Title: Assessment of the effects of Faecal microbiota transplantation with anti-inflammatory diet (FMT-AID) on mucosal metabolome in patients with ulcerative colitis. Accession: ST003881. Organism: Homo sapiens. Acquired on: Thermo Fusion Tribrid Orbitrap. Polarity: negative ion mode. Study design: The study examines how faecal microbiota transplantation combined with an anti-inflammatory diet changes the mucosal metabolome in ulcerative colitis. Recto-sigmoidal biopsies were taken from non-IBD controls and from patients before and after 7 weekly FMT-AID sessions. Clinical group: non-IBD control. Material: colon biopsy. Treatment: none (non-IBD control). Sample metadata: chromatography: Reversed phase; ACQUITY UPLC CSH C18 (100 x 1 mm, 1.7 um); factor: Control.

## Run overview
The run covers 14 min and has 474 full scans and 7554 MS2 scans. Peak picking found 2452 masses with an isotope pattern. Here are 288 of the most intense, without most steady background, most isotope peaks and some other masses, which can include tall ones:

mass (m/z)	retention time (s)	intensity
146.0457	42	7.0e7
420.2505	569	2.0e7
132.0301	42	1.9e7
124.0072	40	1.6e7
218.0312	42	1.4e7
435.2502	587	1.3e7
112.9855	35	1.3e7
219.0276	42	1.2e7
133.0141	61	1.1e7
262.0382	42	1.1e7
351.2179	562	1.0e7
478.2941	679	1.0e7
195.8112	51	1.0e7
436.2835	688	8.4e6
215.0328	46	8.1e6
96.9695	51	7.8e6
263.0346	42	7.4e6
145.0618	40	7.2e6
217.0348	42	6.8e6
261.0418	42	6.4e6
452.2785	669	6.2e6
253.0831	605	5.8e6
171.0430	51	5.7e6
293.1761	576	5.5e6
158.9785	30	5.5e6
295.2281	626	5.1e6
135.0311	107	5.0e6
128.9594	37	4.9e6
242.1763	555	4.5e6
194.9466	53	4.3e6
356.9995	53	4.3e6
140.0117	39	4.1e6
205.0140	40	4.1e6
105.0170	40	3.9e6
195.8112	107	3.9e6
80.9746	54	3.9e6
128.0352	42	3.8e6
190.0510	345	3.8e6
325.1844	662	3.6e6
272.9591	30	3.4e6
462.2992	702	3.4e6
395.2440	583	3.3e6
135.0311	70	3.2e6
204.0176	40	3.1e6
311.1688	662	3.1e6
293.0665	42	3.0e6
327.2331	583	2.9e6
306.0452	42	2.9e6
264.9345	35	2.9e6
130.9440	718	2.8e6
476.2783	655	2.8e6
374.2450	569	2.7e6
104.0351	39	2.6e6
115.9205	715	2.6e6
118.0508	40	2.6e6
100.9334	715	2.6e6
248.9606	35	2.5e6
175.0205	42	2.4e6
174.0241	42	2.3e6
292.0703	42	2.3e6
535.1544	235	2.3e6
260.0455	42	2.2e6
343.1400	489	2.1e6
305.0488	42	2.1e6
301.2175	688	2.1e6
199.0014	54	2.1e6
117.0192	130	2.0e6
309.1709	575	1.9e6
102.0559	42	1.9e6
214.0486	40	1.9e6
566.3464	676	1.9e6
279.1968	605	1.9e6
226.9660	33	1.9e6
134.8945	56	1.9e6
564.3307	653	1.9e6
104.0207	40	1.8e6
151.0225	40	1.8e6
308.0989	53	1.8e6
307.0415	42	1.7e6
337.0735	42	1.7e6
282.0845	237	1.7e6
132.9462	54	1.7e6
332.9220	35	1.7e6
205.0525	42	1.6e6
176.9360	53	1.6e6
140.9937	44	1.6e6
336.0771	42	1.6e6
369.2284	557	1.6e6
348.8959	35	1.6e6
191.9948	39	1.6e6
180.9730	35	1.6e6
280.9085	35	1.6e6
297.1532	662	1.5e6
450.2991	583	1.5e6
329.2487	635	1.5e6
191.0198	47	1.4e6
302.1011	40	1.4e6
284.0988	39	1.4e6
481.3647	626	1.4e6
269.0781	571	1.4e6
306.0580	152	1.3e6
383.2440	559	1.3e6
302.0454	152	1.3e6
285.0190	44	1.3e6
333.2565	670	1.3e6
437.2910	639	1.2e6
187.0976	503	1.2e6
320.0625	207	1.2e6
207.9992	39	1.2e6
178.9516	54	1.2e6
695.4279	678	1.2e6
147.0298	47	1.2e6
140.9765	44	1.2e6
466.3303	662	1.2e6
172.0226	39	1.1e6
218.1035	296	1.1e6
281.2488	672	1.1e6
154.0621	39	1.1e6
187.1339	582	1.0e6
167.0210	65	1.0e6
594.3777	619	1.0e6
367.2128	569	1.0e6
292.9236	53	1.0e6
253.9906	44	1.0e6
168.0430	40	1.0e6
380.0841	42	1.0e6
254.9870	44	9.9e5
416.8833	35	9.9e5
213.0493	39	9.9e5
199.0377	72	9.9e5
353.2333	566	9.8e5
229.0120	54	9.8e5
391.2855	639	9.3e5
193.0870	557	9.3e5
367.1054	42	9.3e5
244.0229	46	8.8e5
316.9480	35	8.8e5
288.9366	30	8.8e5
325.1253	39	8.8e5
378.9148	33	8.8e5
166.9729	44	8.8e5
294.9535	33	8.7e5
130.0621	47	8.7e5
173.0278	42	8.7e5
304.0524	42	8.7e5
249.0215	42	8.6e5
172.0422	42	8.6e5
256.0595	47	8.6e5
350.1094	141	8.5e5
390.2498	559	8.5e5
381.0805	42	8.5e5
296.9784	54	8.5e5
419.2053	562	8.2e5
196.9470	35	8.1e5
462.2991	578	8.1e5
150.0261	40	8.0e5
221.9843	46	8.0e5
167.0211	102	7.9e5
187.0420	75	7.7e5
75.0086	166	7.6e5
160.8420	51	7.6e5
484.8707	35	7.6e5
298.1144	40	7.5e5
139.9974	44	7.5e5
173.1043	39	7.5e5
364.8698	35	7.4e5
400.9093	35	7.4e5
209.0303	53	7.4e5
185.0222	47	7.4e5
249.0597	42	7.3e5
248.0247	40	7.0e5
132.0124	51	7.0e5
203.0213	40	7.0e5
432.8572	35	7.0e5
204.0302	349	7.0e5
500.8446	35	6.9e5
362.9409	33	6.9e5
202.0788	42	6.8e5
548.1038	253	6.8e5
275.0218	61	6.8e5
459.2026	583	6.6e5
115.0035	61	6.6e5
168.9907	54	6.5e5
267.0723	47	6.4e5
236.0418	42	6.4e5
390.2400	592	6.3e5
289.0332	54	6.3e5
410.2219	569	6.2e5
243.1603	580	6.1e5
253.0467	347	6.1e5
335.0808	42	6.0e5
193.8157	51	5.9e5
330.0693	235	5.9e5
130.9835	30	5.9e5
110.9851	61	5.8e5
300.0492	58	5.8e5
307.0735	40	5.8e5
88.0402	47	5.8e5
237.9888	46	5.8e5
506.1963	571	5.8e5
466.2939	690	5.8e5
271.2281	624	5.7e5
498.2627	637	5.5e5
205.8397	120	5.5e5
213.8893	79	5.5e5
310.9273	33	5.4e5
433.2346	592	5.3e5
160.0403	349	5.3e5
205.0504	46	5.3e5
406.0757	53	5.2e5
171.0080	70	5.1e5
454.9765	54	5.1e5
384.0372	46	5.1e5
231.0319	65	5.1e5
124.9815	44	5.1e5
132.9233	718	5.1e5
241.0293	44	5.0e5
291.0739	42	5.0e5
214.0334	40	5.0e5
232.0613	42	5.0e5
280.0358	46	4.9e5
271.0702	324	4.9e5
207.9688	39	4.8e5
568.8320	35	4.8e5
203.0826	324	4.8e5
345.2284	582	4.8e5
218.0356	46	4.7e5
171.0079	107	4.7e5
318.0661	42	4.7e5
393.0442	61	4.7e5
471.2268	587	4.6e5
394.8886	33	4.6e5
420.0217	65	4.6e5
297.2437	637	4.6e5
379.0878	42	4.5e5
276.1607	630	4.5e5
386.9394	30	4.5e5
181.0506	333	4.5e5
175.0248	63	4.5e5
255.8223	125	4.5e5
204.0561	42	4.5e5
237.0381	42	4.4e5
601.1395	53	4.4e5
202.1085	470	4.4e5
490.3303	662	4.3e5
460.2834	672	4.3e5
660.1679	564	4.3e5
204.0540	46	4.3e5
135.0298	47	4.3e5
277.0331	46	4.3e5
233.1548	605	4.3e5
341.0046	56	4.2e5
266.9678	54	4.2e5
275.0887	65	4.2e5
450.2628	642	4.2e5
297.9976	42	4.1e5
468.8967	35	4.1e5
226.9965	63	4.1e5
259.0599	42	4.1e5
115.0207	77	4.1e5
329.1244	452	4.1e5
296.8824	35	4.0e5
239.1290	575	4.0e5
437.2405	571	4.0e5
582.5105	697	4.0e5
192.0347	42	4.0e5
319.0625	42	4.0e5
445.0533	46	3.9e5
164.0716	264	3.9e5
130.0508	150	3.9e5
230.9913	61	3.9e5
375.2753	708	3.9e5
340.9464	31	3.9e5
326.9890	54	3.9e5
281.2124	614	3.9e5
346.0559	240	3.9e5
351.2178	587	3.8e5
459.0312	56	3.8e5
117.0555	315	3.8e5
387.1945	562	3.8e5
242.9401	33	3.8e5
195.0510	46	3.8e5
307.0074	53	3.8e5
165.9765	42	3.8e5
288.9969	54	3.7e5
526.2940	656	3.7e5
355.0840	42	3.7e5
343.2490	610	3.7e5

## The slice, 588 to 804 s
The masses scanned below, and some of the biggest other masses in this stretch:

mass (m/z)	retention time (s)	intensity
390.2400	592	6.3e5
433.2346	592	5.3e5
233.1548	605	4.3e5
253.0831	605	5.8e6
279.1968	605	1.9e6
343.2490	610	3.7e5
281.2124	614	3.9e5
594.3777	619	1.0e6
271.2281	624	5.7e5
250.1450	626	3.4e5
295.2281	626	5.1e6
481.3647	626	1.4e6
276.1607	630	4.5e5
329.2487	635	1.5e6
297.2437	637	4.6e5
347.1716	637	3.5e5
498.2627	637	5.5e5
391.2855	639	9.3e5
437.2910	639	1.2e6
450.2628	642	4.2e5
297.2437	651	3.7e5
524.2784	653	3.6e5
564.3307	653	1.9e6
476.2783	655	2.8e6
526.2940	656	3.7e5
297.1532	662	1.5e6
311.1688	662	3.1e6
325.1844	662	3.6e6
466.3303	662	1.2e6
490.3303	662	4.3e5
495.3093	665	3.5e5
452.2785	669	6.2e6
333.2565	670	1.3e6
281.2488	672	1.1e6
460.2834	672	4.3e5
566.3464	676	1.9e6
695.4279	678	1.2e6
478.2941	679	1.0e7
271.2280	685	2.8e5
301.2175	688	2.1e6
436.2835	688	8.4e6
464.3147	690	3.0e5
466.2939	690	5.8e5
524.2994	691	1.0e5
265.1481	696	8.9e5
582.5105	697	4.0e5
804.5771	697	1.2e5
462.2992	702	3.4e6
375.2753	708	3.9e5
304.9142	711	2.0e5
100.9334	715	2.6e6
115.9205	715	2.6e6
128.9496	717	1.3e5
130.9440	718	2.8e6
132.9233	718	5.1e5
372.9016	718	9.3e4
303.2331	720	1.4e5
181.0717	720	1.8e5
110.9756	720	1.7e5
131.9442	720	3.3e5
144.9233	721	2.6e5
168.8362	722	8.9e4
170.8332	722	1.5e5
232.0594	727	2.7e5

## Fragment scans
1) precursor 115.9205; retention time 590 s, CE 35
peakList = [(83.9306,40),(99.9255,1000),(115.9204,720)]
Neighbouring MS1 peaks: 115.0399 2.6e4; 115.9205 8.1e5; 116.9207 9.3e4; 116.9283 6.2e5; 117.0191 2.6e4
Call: Reads as inorganic or metal-containing ion. (p = 0.65)

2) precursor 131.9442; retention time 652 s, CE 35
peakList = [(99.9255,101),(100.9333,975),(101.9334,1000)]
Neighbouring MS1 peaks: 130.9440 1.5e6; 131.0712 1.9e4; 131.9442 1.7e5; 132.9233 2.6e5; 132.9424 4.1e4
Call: Reads as inorganic or metal-containing ion. (p = 0.80)

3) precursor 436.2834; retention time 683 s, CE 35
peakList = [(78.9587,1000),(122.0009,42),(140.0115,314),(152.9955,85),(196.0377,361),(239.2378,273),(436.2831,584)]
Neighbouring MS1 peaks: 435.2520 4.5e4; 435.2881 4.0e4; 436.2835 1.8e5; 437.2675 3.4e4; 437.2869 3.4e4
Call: The ion is C21H43NO6P-. (p = 1.00). Likely class: Glycerophospholipids.
Fragment ions: m/z 78.9587 O3P-; m/z 122.0009 C2H5NO3P-; m/z 140.0115 C2H7NO4P-; m/z 152.9955 C3H6O5P-; m/z 196.0377 C5H11NO5P-; m/z 239.2378 C16H31O-; m/z 436.2831 C21H43NO6P- precursor

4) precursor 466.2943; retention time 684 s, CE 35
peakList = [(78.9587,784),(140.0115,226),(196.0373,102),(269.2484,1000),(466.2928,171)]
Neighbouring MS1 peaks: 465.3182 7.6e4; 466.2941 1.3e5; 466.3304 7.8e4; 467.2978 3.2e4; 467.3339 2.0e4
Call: Lipid: LPE 17:0 (C22H46NO7P, [M-H]-). The spectrum gives chain length, not branching or attachment site.
Fragment ions: m/z 78.9587 O3P-; m/z 140.0115 C2H7NO4P-; m/z 196.0373 C5H11NO5P-; m/z 269.2484 C17H33O2-; m/z 466.2928 C22H45NO7P- precursor

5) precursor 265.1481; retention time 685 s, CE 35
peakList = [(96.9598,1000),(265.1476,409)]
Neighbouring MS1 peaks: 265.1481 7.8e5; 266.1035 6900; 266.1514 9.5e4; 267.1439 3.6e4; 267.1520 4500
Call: Dodecyl sulfate, CCCCCCCCCCCCOS(=O)(=O)O or a close isomer (C12H26O4S, [M-H]-). (p = 0.91). Likely class: Organic sulfuric acids and derivatives.
Fragment ions: m/z 96.9598 HO4S-; m/z 265.1476 C12H25O4S- precursor

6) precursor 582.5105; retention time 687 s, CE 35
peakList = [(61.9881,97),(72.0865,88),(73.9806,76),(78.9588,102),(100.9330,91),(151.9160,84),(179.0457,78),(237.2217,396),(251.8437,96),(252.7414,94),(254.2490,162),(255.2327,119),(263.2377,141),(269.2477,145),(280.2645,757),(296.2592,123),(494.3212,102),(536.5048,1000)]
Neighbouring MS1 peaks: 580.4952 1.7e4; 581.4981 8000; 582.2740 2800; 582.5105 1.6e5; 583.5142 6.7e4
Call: The ion is C35H68NO5-. (p = 1.00). Likely class: Sphingolipids.
Fragment ions: m/z 237.2217 C16H29O-; m/z 254.2490 C16H32NO-; m/z 255.2327 C16H31O2-; m/z 263.2377 C18H31O-; m/z 269.2477 C17H33O2-; m/z 280.2645 C18H34NO-; m/z 296.2592 C18H34NO2-; m/z 536.5048 C34H66NO3- (CH2O2 lost)

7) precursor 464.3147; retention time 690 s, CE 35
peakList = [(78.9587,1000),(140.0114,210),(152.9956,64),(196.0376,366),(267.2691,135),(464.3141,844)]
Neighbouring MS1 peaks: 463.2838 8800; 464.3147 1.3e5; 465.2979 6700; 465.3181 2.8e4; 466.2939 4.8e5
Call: The ion is C23H47NO6P-. (p = 1.00).
Fragment ions: m/z 78.9587 O3P-; m/z 140.0114 C2H7NO4P-; m/z 152.9956 C3H6O5P-; m/z 196.0376 C5H11NO5P-; m/z 267.2691 C18H35O-; m/z 464.3141 C23H47NO6P- precursor

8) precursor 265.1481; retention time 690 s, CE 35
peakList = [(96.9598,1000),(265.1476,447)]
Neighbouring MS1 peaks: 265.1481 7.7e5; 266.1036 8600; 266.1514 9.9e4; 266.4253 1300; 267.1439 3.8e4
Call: Dodecyl sulfate, CCCCCCCCCCCCOS(=O)(=O)O or a close isomer (C12H26O4S, [M-H]-). (p = 0.91). Likely class: Organic sulfuric acids and derivatives.
Fragment ions: m/z 96.9598 HO4S-; m/z 265.1476 C12H25O4S- precursor

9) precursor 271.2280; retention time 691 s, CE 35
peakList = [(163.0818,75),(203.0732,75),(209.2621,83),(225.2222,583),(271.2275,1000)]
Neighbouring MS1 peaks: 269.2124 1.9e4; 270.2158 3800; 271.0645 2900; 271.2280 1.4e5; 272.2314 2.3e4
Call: The ion is C16H31O3-. (p = 1.00). Likely class: Fatty Acyls.
Fragment ions: m/z 225.2222 C15H29O- (CH2O2 lost); m/z 271.2275 C16H31O3- precursor

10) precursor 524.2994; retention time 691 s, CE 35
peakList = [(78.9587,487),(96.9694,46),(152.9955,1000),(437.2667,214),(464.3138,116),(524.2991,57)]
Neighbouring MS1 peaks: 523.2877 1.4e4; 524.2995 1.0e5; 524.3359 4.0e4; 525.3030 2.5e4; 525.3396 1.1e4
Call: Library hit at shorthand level: LPS 18:0 | C24H48NO9P | [M-H]-. Compound class: lysophosphatidylserine.
Fragment ions: m/z 78.9587 O3P-; m/z 152.9955 C3H6O5P-; m/z 437.2667 C21H42O7P- (C3H5NO2 lost); m/z 524.2991 C24H47NO9P- precursor

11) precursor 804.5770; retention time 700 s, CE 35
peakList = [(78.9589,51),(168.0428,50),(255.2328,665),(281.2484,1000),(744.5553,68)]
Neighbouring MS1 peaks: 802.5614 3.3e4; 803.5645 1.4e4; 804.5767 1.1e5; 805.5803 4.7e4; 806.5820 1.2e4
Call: [M+HCOO]- of PC 16:0_18:1, C42H82NO8P (rule-based lipid annotation).
Fragment ions: m/z 78.9589 O3P-; m/z 168.0428 C4H11NO4P-; m/z 255.2328 C16H31O2-; m/z 281.2484 C18H33O2-; m/z 744.5553 C41H79NO8P- (C2H4O2 lost)

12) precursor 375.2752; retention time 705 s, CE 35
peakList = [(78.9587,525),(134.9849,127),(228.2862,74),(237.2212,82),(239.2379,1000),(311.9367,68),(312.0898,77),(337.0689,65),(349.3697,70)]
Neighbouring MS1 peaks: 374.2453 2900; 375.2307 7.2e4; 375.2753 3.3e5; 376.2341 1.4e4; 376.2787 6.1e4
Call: The ion is C20H39O6-. (p = 0.99).
Fragment ions: m/z 237.2212 C16H29O-; m/z 239.2379 C16H31O-

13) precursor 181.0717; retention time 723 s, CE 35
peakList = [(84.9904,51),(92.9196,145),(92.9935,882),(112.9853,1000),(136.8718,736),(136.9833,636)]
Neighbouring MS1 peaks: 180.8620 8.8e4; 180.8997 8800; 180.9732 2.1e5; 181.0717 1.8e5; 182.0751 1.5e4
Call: Best ion formula, uncertain: C6H13O6-. Some main peaks are unassigned, so the spectrum may be mixed. The spectrum may be mixed.

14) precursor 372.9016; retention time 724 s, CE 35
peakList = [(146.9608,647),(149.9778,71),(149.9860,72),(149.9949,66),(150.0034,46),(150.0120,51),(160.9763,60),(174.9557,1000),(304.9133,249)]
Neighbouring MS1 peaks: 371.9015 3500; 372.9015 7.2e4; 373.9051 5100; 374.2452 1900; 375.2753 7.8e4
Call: Reads as inorganic or metal-containing ion. (p = 0.80)

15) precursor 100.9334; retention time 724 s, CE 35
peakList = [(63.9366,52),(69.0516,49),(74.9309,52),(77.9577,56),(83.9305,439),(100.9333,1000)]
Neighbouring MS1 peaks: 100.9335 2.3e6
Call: Reads as inorganic or metal-containing ion. (p = 0.65)

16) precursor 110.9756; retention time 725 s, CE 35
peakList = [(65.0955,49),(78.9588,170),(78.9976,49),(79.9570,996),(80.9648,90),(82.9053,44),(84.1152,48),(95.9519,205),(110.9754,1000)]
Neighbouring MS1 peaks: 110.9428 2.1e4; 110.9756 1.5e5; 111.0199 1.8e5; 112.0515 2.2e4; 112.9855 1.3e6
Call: [M-H]- of CH4O4S, probably Methyl bisulfate, COS(=O)(=O)O. (p = 0.80) Likely class: Organic sulfuric acids and derivatives. The spectrum may be mixed.
Fragment ions: m/z 80.9648 HO3S- (CH2O lost); m/z 110.9754 CH3O4S- precursor
Possible structures for CH4O4S [M-H]- (probability): Methyl bisulfate, COS(=O)(=O)O (0.80); other (0.20)

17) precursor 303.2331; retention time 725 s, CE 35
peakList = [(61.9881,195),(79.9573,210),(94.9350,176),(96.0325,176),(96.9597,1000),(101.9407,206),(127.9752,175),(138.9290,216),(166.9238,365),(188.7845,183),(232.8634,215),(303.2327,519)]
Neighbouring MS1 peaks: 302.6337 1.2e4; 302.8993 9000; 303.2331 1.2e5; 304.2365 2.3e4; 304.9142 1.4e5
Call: Best ion formula, uncertain: C20H31O2-. Some main peaks are unassigned, so the spectrum may be mixed.

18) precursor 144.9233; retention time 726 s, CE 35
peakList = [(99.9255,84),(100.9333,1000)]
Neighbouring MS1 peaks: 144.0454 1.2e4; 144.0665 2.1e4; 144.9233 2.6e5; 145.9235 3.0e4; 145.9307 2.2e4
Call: Reads as inorganic or metal-containing ion. (p = 0.80)

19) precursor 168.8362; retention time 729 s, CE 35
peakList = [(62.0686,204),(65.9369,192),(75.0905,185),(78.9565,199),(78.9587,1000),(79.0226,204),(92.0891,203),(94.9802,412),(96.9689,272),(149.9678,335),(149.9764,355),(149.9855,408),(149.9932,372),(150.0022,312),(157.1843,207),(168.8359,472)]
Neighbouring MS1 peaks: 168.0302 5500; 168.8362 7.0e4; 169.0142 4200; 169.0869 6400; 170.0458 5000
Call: Reads as inorganic or metal-containing ion. This scan alone may not settle the call. (p = 0.78)

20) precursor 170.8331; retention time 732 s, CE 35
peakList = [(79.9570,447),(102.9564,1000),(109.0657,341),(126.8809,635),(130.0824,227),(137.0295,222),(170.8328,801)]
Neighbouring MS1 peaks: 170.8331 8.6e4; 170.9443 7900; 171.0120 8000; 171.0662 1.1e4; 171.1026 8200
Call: Reads as inorganic or metal-containing ion. This scan alone may not settle the call. (p = 0.78)

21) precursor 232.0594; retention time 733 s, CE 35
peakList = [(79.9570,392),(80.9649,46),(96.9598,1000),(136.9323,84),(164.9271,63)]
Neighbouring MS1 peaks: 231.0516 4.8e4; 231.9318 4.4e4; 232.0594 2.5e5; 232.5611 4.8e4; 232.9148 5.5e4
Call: Reads as multiply charged ion. This ion alone may not settle the call. (p = 0.90)

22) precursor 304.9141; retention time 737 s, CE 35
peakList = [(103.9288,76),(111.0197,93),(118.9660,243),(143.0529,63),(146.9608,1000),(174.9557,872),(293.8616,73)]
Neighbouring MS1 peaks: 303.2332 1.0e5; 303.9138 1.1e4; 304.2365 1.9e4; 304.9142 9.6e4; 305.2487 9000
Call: Reads as inorganic or metal-containing ion. (p = 0.80)

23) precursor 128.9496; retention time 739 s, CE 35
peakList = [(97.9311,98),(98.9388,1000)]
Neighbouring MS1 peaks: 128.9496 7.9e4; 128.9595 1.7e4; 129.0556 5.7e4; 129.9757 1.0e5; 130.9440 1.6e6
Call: Reads as inorganic or metal-containing ion. This scan alone may not settle the call. (p = 0.78) The spectrum may be mixed.

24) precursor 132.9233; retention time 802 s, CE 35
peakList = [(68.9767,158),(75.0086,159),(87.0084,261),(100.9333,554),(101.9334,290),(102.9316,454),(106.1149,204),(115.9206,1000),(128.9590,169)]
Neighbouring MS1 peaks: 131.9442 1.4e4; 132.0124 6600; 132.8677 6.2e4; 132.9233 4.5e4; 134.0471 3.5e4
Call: Reads as inorganic or metal-containing ion. (p = 0.80) The spectrum may be mixed.

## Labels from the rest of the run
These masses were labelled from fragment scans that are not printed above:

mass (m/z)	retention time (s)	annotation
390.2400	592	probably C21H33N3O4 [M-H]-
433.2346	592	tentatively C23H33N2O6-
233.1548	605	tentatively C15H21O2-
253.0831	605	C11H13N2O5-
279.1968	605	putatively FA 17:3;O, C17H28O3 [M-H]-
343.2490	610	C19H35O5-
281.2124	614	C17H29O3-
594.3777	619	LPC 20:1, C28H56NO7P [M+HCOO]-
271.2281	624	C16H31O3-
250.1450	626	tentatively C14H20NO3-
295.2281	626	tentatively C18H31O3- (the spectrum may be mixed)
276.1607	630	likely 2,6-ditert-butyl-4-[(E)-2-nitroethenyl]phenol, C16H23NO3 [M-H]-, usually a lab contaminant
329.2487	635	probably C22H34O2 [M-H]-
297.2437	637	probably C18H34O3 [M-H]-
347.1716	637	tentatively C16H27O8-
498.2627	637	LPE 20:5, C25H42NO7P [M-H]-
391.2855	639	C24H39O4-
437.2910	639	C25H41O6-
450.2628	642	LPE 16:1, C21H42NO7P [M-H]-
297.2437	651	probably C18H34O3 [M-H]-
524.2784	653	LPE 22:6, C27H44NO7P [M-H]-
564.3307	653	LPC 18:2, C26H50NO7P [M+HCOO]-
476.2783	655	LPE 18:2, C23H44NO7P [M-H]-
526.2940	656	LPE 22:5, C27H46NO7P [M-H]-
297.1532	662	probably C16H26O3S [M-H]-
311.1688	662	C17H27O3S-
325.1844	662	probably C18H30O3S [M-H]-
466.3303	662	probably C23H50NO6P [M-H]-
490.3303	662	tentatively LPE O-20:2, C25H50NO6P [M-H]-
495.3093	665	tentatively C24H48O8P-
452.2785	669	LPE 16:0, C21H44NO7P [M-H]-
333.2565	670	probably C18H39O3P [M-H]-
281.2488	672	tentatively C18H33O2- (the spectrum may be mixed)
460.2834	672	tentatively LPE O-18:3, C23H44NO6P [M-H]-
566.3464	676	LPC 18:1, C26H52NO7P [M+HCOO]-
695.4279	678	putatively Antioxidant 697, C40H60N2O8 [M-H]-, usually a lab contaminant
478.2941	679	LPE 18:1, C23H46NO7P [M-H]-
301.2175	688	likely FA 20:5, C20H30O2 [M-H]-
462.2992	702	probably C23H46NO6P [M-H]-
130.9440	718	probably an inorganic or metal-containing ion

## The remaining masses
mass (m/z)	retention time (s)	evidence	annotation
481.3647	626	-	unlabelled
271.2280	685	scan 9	C16H31O3-
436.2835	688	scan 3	C21H43NO6P-
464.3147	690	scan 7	C23H47NO6P-
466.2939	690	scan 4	LPE 17:0, C22H46NO7P [M-H]-
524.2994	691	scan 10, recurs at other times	putatively LPS 18:0, C24H48NO9P [M-H]- (perhaps background, or a peak's tail)
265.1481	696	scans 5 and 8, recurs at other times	Dodecyl sulfate or an isomer, C12H26O4S [M-H]-, usually a lab contaminant (perhaps background, or a peak's tail)
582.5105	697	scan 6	C35H68NO5-
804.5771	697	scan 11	PC 16:0_18:1, C42H82NO8P [M+HCOO]-
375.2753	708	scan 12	C20H39O6-
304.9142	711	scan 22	probably an inorganic or metal-containing ion
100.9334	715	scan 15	probably an inorganic or metal-containing ion
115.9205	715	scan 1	probably an inorganic or metal-containing ion
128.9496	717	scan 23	probably an inorganic or metal-containing ion
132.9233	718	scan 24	probably an inorganic or metal-containing ion
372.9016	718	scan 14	probably an inorganic or metal-containing ion
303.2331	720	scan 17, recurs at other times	tentatively C20H31O2- (the spectrum may be mixed) (perhaps background, or a peak's tail)
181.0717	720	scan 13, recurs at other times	tentatively C6H13O6- (the spectrum may be mixed) (perhaps background, or a peak's tail)
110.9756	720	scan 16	likely Methyl bisulfate, CH4O4S [M-H]- (the spectrum may be mixed)
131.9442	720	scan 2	probably an inorganic or metal-containing ion
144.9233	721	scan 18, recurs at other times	probably an inorganic or metal-containing ion (perhaps background, or a peak's tail)
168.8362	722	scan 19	probably an inorganic or metal-containing ion
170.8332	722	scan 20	probably an inorganic or metal-containing ion
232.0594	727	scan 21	probably a multiply charged ion